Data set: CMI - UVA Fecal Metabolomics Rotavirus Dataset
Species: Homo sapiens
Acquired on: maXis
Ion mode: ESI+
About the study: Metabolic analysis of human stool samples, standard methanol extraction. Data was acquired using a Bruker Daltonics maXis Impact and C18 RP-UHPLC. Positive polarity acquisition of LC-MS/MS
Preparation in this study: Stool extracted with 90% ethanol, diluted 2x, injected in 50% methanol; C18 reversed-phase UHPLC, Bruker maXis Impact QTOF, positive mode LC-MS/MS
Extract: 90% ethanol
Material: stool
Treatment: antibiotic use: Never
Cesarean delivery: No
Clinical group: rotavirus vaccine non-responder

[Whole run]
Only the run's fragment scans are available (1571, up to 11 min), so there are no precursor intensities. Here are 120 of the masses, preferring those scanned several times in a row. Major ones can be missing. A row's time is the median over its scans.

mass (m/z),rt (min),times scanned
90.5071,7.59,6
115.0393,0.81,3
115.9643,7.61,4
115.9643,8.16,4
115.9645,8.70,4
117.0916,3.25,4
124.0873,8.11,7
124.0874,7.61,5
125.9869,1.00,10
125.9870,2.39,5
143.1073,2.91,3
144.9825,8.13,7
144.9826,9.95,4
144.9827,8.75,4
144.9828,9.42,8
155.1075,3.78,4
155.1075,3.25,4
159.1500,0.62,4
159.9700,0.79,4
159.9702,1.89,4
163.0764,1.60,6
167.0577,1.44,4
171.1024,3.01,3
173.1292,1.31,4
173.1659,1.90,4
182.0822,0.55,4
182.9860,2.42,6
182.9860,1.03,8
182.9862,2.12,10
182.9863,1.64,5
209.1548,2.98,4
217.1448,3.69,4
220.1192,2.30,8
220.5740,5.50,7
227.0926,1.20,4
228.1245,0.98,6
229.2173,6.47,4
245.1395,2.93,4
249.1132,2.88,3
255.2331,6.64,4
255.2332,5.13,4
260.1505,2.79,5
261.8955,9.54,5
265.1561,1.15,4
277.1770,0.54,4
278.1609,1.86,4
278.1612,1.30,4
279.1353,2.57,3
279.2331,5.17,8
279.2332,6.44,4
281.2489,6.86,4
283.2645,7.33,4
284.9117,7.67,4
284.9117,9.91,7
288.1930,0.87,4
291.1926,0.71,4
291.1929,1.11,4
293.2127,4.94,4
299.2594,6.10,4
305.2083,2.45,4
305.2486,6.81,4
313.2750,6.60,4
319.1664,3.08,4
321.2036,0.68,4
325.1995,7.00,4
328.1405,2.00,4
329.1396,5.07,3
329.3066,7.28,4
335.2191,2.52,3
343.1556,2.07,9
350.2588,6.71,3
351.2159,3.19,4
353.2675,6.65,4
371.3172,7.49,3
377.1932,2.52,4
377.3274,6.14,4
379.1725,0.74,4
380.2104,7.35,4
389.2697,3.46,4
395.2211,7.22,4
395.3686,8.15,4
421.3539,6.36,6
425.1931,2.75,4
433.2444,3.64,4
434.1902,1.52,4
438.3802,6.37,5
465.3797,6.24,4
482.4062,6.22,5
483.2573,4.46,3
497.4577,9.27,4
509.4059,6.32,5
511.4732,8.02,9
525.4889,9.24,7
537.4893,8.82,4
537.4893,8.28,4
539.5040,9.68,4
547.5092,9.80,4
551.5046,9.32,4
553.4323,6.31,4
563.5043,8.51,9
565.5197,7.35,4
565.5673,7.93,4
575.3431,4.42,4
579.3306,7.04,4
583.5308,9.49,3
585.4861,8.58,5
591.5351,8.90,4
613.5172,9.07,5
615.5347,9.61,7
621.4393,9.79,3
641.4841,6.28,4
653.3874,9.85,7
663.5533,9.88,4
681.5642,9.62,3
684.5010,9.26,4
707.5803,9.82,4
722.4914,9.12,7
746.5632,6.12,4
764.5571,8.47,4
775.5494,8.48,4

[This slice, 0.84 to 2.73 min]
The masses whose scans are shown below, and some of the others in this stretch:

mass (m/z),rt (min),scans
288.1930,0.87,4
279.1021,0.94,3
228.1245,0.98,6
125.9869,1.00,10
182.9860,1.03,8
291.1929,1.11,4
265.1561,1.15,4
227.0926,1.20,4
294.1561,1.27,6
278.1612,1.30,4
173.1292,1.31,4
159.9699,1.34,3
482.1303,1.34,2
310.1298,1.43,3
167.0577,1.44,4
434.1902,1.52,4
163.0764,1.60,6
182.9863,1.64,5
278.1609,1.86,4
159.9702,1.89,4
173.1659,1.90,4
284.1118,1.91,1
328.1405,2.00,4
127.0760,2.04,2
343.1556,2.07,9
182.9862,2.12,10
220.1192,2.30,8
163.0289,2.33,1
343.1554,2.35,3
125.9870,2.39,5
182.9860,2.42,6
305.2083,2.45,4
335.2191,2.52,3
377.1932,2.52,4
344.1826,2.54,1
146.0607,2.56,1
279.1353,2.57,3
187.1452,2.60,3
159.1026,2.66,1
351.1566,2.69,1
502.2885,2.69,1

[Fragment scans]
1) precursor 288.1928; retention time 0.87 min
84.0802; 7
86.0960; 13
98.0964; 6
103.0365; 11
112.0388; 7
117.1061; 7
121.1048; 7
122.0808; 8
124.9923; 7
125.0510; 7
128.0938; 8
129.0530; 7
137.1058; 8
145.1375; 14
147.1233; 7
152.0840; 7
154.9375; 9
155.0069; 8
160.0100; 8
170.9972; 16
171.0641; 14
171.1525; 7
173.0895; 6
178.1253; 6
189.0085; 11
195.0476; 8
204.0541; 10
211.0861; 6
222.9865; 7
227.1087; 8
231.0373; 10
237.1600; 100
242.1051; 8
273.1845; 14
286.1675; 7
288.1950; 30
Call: Fragments with one fitting formula: 98.0964 C6H12N+, 86.0960 C5H12N+. Formula candidates: C13H26N3O4+, score 0.17.

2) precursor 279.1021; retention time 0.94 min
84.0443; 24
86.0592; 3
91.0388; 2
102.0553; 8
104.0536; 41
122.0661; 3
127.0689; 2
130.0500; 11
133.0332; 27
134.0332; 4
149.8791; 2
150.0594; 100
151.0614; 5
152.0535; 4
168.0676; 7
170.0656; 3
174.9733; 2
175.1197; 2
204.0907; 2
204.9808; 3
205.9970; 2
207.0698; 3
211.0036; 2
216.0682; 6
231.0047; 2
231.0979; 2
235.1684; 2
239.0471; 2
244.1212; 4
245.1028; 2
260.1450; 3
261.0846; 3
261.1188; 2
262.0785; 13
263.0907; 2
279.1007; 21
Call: C10H18N2O5S, [M+H]+: gamma-Glutamylmethionine or an isomer (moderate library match). CSCCC(NC(=O)CCC(N)C(=O)O)C(=O)O. Belongs to Organic acids and derivatives > Carboxylic acids and derivatives.
Peak formulas, by exact mass: 84.0443 C4H6NO+ loss of C6H13NO4S; 102.0553 C4H8NO2+ loss of C6H11NO3S; 104.0536 C4H10NS+ loss of C6H9NO5; 130.0500 C5H8NO3+ loss of C5H11NO2S; 133.0332 C5H9O2S+ loss of C5H10N2O3; 150.0594 C5H12NO2S+ loss of C5H7NO3; 279.1007 C10H19N2O5S+ (precursor)

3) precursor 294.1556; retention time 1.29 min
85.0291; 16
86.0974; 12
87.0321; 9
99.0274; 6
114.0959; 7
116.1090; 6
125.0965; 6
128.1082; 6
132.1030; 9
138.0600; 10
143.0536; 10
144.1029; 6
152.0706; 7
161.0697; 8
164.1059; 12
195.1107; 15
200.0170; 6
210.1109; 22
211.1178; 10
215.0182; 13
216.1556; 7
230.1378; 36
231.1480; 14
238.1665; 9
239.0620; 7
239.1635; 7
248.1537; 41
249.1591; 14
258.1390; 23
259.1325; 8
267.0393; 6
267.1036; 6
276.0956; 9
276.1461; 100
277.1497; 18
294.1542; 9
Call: Composition C12H24NO7+; not identified further. (p = 0.99).
Peak formulas, by exact mass: 85.0291 C4H5O2+; 86.0974 C5H12N+; 125.0965 C8H13O+ loss of C4H11NO6; 128.1082 C7H14NO+ loss of C5H10O6; 132.1030 C6H14NO2+ loss of C6H10O5; 144.1029 C7H14NO2+ loss of C5H10O5; 152.0706 C8H10NO2+; 211.1178 C8H19O6+ loss of C4H5NO; 238.1665 C10H24NO5+ loss of C2O2; 276.1461 C12H22NO6+ loss of H2O; 294.1542 C12H24NO7+ (precursor)

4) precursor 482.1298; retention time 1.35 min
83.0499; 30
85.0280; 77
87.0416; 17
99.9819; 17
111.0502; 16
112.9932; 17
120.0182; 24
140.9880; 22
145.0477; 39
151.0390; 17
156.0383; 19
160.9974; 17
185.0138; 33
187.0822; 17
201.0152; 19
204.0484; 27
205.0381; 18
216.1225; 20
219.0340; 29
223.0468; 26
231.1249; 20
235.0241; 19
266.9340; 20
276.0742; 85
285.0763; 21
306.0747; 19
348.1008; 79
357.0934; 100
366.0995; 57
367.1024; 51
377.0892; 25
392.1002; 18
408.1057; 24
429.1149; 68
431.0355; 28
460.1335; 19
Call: Fragments with one fitting formula: 85.0280 C4H5O2+, 83.0499 C5H7O+.

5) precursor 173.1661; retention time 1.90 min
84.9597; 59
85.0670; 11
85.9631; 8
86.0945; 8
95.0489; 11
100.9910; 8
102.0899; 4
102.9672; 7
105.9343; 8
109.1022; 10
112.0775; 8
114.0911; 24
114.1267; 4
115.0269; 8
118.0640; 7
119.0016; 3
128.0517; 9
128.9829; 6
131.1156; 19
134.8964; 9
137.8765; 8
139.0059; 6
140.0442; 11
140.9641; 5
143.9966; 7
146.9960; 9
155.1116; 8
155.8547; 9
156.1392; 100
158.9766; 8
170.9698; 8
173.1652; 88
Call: Likely formula C9H20N2O ([M+H]+, ion C9H21N2O+). (p = 0.83).
Peak formulas, by exact mass: 95.0489 C6H7O+; 109.1022 C8H13+; 114.0911 C6H12NO+ loss of C3H9N; 156.1392 C9H18NO+ loss of NH3; 173.1652 C9H21N2O+ (precursor)

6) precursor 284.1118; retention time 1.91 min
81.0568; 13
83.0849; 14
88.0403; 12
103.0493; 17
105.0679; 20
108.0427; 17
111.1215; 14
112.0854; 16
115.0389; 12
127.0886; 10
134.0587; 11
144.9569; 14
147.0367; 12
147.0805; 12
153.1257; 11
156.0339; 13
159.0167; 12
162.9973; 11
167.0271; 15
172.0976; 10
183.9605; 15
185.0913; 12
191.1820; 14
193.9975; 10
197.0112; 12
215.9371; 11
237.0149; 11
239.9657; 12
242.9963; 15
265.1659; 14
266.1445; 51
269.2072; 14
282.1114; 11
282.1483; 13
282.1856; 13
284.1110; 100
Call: Fragments with one fitting formula: 115.0389 C5H7O3+, 88.0403 C3H6NO2+.

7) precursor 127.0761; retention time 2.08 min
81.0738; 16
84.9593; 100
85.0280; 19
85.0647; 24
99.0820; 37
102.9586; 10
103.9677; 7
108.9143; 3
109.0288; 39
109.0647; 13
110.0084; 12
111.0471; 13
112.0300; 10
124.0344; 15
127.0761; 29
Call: Likely formula C7H10O2 ([M+H]+, ion C7H11O2+).

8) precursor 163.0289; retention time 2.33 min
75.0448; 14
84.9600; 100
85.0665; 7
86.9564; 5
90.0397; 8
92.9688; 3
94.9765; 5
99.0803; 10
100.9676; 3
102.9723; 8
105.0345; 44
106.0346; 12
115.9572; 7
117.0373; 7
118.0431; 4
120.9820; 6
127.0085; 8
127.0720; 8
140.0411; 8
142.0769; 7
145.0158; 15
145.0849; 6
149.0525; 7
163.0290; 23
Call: Reads as inorganic or metal-containing ion. (p = 0.80)

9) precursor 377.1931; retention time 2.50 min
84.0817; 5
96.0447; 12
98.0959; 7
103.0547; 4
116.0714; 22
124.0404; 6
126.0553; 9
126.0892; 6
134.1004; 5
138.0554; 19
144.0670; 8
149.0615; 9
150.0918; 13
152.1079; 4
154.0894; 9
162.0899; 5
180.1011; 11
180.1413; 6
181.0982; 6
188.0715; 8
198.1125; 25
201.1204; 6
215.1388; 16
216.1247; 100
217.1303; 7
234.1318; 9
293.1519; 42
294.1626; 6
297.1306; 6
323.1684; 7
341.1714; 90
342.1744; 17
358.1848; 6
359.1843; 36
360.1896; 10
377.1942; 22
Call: Likely formula C16H28N2O8 ([M+H]+, ion C16H29N2O8+). (p = 0.95). Class: Carboxylic acids and derivatives.
Chance of each structure for C16H28N2O8 [M+H]+: 0.11 CC(C)C(NCC(=O)C(O)C(O)C(O)CO)C(=O)N1CCCC1C(=O)O (in silico); 0.89 none of these
Peak formulas, by exact mass: 84.0817 C5H10N+; 96.0447 C5H6NO+; 103.0547 C8H7+; 116.0714 C5H10NO2+; 124.0404 C6H6NO2+; 126.0553 C6H8NO2+; 138.0554 C7H8NO2+; 144.0670 C6H10NO3+; 149.0615 C9H9O2+; 150.0918 C9H12NO+; 152.1079 C9H14NO+; 181.0982 C9H13N2O2+ loss of C7H16O6; 188.0715 C11H10NO2+; 198.1125 C10H16NO3+ loss of C6H13NO5; 216.1247 C10H18NO4+ loss of C6H11NO4; 293.1519 C15H21N2O4+; 297.1306 C10H21N2O8+ loss of C6H8; 341.1714 C16H25N2O6+ loss of 2 H2O; 359.1843 C16H27N2O7+ loss of H2O; 377.1942 C16H29N2O8+ (precursor)

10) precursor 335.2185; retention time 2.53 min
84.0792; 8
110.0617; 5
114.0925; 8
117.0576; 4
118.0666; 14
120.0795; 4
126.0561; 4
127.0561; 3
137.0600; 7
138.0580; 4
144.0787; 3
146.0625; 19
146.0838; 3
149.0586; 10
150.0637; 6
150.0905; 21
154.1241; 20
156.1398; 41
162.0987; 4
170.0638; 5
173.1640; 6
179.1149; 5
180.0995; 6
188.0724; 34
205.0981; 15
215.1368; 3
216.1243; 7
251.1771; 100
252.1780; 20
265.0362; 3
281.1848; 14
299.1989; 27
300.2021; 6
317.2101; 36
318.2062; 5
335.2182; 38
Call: Ion formula probably C15H31N2O6+. (p = 0.51).
Peak formulas, by exact mass: 114.0925 C6H12NO+; 118.0666 C8H8N+; 137.0600 C8H9O2+; 154.1241 C9H16NO+ loss of C6H15NO5; 156.1398 C9H18NO+ loss of C6H13NO5; 216.1243 C10H18NO4+ loss of C5H13NO2; 251.1771 C14H23N2O2+; 299.1989 C15H27N2O4+ loss of 2 H2O; 317.2101 C15H29N2O5+ loss of H2O; 335.2182 C15H31N2O6+ (precursor)

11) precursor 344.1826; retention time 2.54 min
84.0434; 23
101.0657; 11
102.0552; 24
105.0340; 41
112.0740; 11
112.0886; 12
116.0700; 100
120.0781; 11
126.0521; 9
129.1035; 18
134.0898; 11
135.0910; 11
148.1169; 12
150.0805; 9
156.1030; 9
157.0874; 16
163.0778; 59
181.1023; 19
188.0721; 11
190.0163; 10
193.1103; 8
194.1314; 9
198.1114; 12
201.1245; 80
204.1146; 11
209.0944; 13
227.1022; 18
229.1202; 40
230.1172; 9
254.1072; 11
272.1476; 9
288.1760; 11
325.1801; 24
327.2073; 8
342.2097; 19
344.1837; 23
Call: Fragments with one fitting formula: 157.0874 C8H13O3+, 156.1030 C8H14NO2+, 129.1035 C6H13N2O+, 102.0552 C4H8NO2+.

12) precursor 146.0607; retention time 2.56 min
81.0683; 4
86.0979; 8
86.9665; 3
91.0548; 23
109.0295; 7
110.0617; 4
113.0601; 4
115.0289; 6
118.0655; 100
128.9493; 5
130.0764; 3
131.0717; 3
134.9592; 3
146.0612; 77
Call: Composition C9H8NO+; not identified further. (p = 0.98).
Peak formulas, by exact mass: 91.0548 C7H7+ loss of C2HNO; 118.0655 C8H8N+ loss of CO; 146.0612 C9H8NO+ (precursor)

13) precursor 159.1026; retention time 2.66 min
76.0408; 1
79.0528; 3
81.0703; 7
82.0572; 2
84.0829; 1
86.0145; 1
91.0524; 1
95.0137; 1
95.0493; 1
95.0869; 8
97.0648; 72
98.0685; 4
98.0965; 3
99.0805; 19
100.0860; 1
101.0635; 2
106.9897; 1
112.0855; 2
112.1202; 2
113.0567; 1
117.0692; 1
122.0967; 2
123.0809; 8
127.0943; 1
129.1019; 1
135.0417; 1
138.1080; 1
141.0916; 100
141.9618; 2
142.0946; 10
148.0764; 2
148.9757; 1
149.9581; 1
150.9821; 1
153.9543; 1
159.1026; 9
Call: Likely formula C8H14O3 ([M+H]+, ion C8H15O3+). (p = 0.97).
Chance of each structure for C8H14O3 [M+H]+: 0.10 7-keto-n-caprylic acid, CC(=O)CCCCCC(=O)O; 0.90 none of these
Peak formulas, by exact mass: 81.0703 C6H9+ loss of C2H6O3; 95.0869 C7H11+ loss of CH2O2 + H2O; 97.0648 C6H9O+ loss of C2H6O2; 99.0805 C6H11O+ loss of C2H4O2; 123.0809 C8H11O+ loss of 2 H2O; 141.0916 C8H13O2+ loss of H2O; 159.1026 C8H15O3+ (precursor)

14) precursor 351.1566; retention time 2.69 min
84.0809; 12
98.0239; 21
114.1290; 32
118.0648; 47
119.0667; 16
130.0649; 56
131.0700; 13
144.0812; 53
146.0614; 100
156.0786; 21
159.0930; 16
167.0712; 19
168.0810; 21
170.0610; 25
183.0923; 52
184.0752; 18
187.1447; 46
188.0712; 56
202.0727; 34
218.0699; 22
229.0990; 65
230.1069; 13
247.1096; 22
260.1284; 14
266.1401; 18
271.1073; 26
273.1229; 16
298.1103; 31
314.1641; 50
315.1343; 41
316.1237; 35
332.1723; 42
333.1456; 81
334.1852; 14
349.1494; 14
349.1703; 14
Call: Likely formula C17H22N2O6 ([M+H]+, ion C17H23N2O6+). (p = 0.95).
Peak formulas, by exact mass: 84.0809 C5H10N+; 98.0239 C4H4NO2+; 114.1290 C7H16N+; 118.0648 C8H8N+; 130.0649 C9H8N+; 144.0812 C10H10N+; 146.0614 C9H8NO+; 159.0930 C10H11N2+ loss of C7H12O6; 167.0712 C9H11O3+ loss of C8H12N2O3; 168.0810 C12H10N+ loss of C5H13NO6; 170.0610 C11H8NO+ loss of C6H15NO5; 183.0923 C12H11N2+ loss of C5H12O6; 187.1447 C9H19N2O2+ loss of C8H4O4; 188.0712 C11H10NO2+ loss of C6H13NO4; 202.0727 C8H12NO5+ loss of C9H11NO; 218.0699 C11H10N2O3+•; 229.0990 C13H13N2O2+ loss of C4H10O4; 230.1069 C13H14N2O2+•; 247.1096 C13H15N2O3+ loss of C4H8O3; 260.1284 C15H18NO3+ loss of C2H5NO3; 266.1401 C14H20NO4+ loss of C3H3NO2; 271.1073 C12H17NO6+•; 273.1229 C12H19NO6+•; 298.1103 C17H16NO4+ loss of 2 H2O + NH3; 315.1343 C17H19N2O4+ loss of 2 H2O; 333.1456 C17H21N2O5+ loss of H2O

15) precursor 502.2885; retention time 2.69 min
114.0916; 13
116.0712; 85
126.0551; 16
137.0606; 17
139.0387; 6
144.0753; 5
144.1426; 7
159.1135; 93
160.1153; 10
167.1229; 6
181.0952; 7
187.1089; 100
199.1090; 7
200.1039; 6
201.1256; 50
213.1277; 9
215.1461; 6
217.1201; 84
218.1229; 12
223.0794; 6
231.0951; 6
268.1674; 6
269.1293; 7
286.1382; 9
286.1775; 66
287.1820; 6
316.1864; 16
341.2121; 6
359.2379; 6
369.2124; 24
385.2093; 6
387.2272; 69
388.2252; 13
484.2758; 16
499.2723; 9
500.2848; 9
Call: Likely formula C22H39N5O8 ([M+H]+, ion C22H40N5O8+). (p = 0.97). Class: Carboxylic acids and derivatives.
Chance of each structure for C22H39N5O8 [M+H]+: 0.34 CC(C)C(NC(=O)C(N)CO)C(=O)NC(C(=O)NC(C(=O)N1CCCC1C(=O)O)C(C)O)C(C)C; 0.66 none of these
Peak formulas, by exact mass: 114.0916 C6H12NO+; 116.0712 C5H10NO2+; 126.0551 C6H8NO2+; 137.0606 C8H9O2+; 159.1135 C7H15N2O2+; 187.1089 C8H15N2O3+; 199.1090 C9H15N2O3+; 200.1039 C8H14N3O3+; 201.1256 C9H17N2O3+; 213.1277 C15H17O+; 217.1201 C9H17N2O4+; 231.0951 C4H15N4O7+; 268.1674 C13H22N3O3+; 269.1293 C16H17N2O2+; 286.1382 C7H20N5O7+; 286.1775 C13H24N3O4+; 385.2093 C17H29N4O6+ loss of C5H11NO2; 388.2252 C21H30N3O4+

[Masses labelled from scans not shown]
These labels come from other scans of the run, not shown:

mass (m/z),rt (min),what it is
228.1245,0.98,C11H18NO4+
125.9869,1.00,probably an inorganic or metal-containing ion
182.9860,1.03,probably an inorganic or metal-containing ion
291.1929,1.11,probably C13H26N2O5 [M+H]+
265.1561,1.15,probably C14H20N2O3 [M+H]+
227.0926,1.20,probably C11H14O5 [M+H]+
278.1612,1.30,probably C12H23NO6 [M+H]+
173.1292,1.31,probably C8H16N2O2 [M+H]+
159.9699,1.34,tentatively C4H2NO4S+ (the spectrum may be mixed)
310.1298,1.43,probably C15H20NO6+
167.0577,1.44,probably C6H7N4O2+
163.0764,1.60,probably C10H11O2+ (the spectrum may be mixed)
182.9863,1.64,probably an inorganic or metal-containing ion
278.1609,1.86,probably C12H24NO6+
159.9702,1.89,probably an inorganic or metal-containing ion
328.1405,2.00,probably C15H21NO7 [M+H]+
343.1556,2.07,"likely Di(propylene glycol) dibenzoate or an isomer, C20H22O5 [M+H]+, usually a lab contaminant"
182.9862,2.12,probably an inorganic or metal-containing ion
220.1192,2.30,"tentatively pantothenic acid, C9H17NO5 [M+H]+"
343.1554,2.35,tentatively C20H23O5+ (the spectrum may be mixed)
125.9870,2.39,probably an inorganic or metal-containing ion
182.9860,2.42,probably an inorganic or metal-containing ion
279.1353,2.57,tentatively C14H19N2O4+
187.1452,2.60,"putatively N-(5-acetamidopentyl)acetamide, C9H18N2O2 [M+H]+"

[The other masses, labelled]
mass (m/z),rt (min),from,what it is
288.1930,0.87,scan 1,unknown
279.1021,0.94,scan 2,"tentatively gamma-Glutamylmethionine or an isomer, C10H18N2O5S [M+H]+"
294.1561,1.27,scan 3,C12H24NO7+
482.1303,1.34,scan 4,unknown
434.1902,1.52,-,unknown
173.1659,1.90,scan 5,probably C9H20N2O [M+H]+
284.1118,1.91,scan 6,unknown
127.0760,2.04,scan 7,probably C7H10O2 [M+H]+
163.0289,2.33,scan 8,probably an inorganic or metal-containing ion
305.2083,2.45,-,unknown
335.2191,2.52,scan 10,tentatively C15H31N2O6+
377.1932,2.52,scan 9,probably C16H28N2O8 [M+H]+
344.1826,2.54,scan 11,unknown
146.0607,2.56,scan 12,C9H8NO+
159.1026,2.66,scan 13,probably C8H14O3 [M+H]+
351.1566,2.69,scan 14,probably C17H22N2O6 [M+H]+
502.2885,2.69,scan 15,probably C22H39N5O8 [M+H]+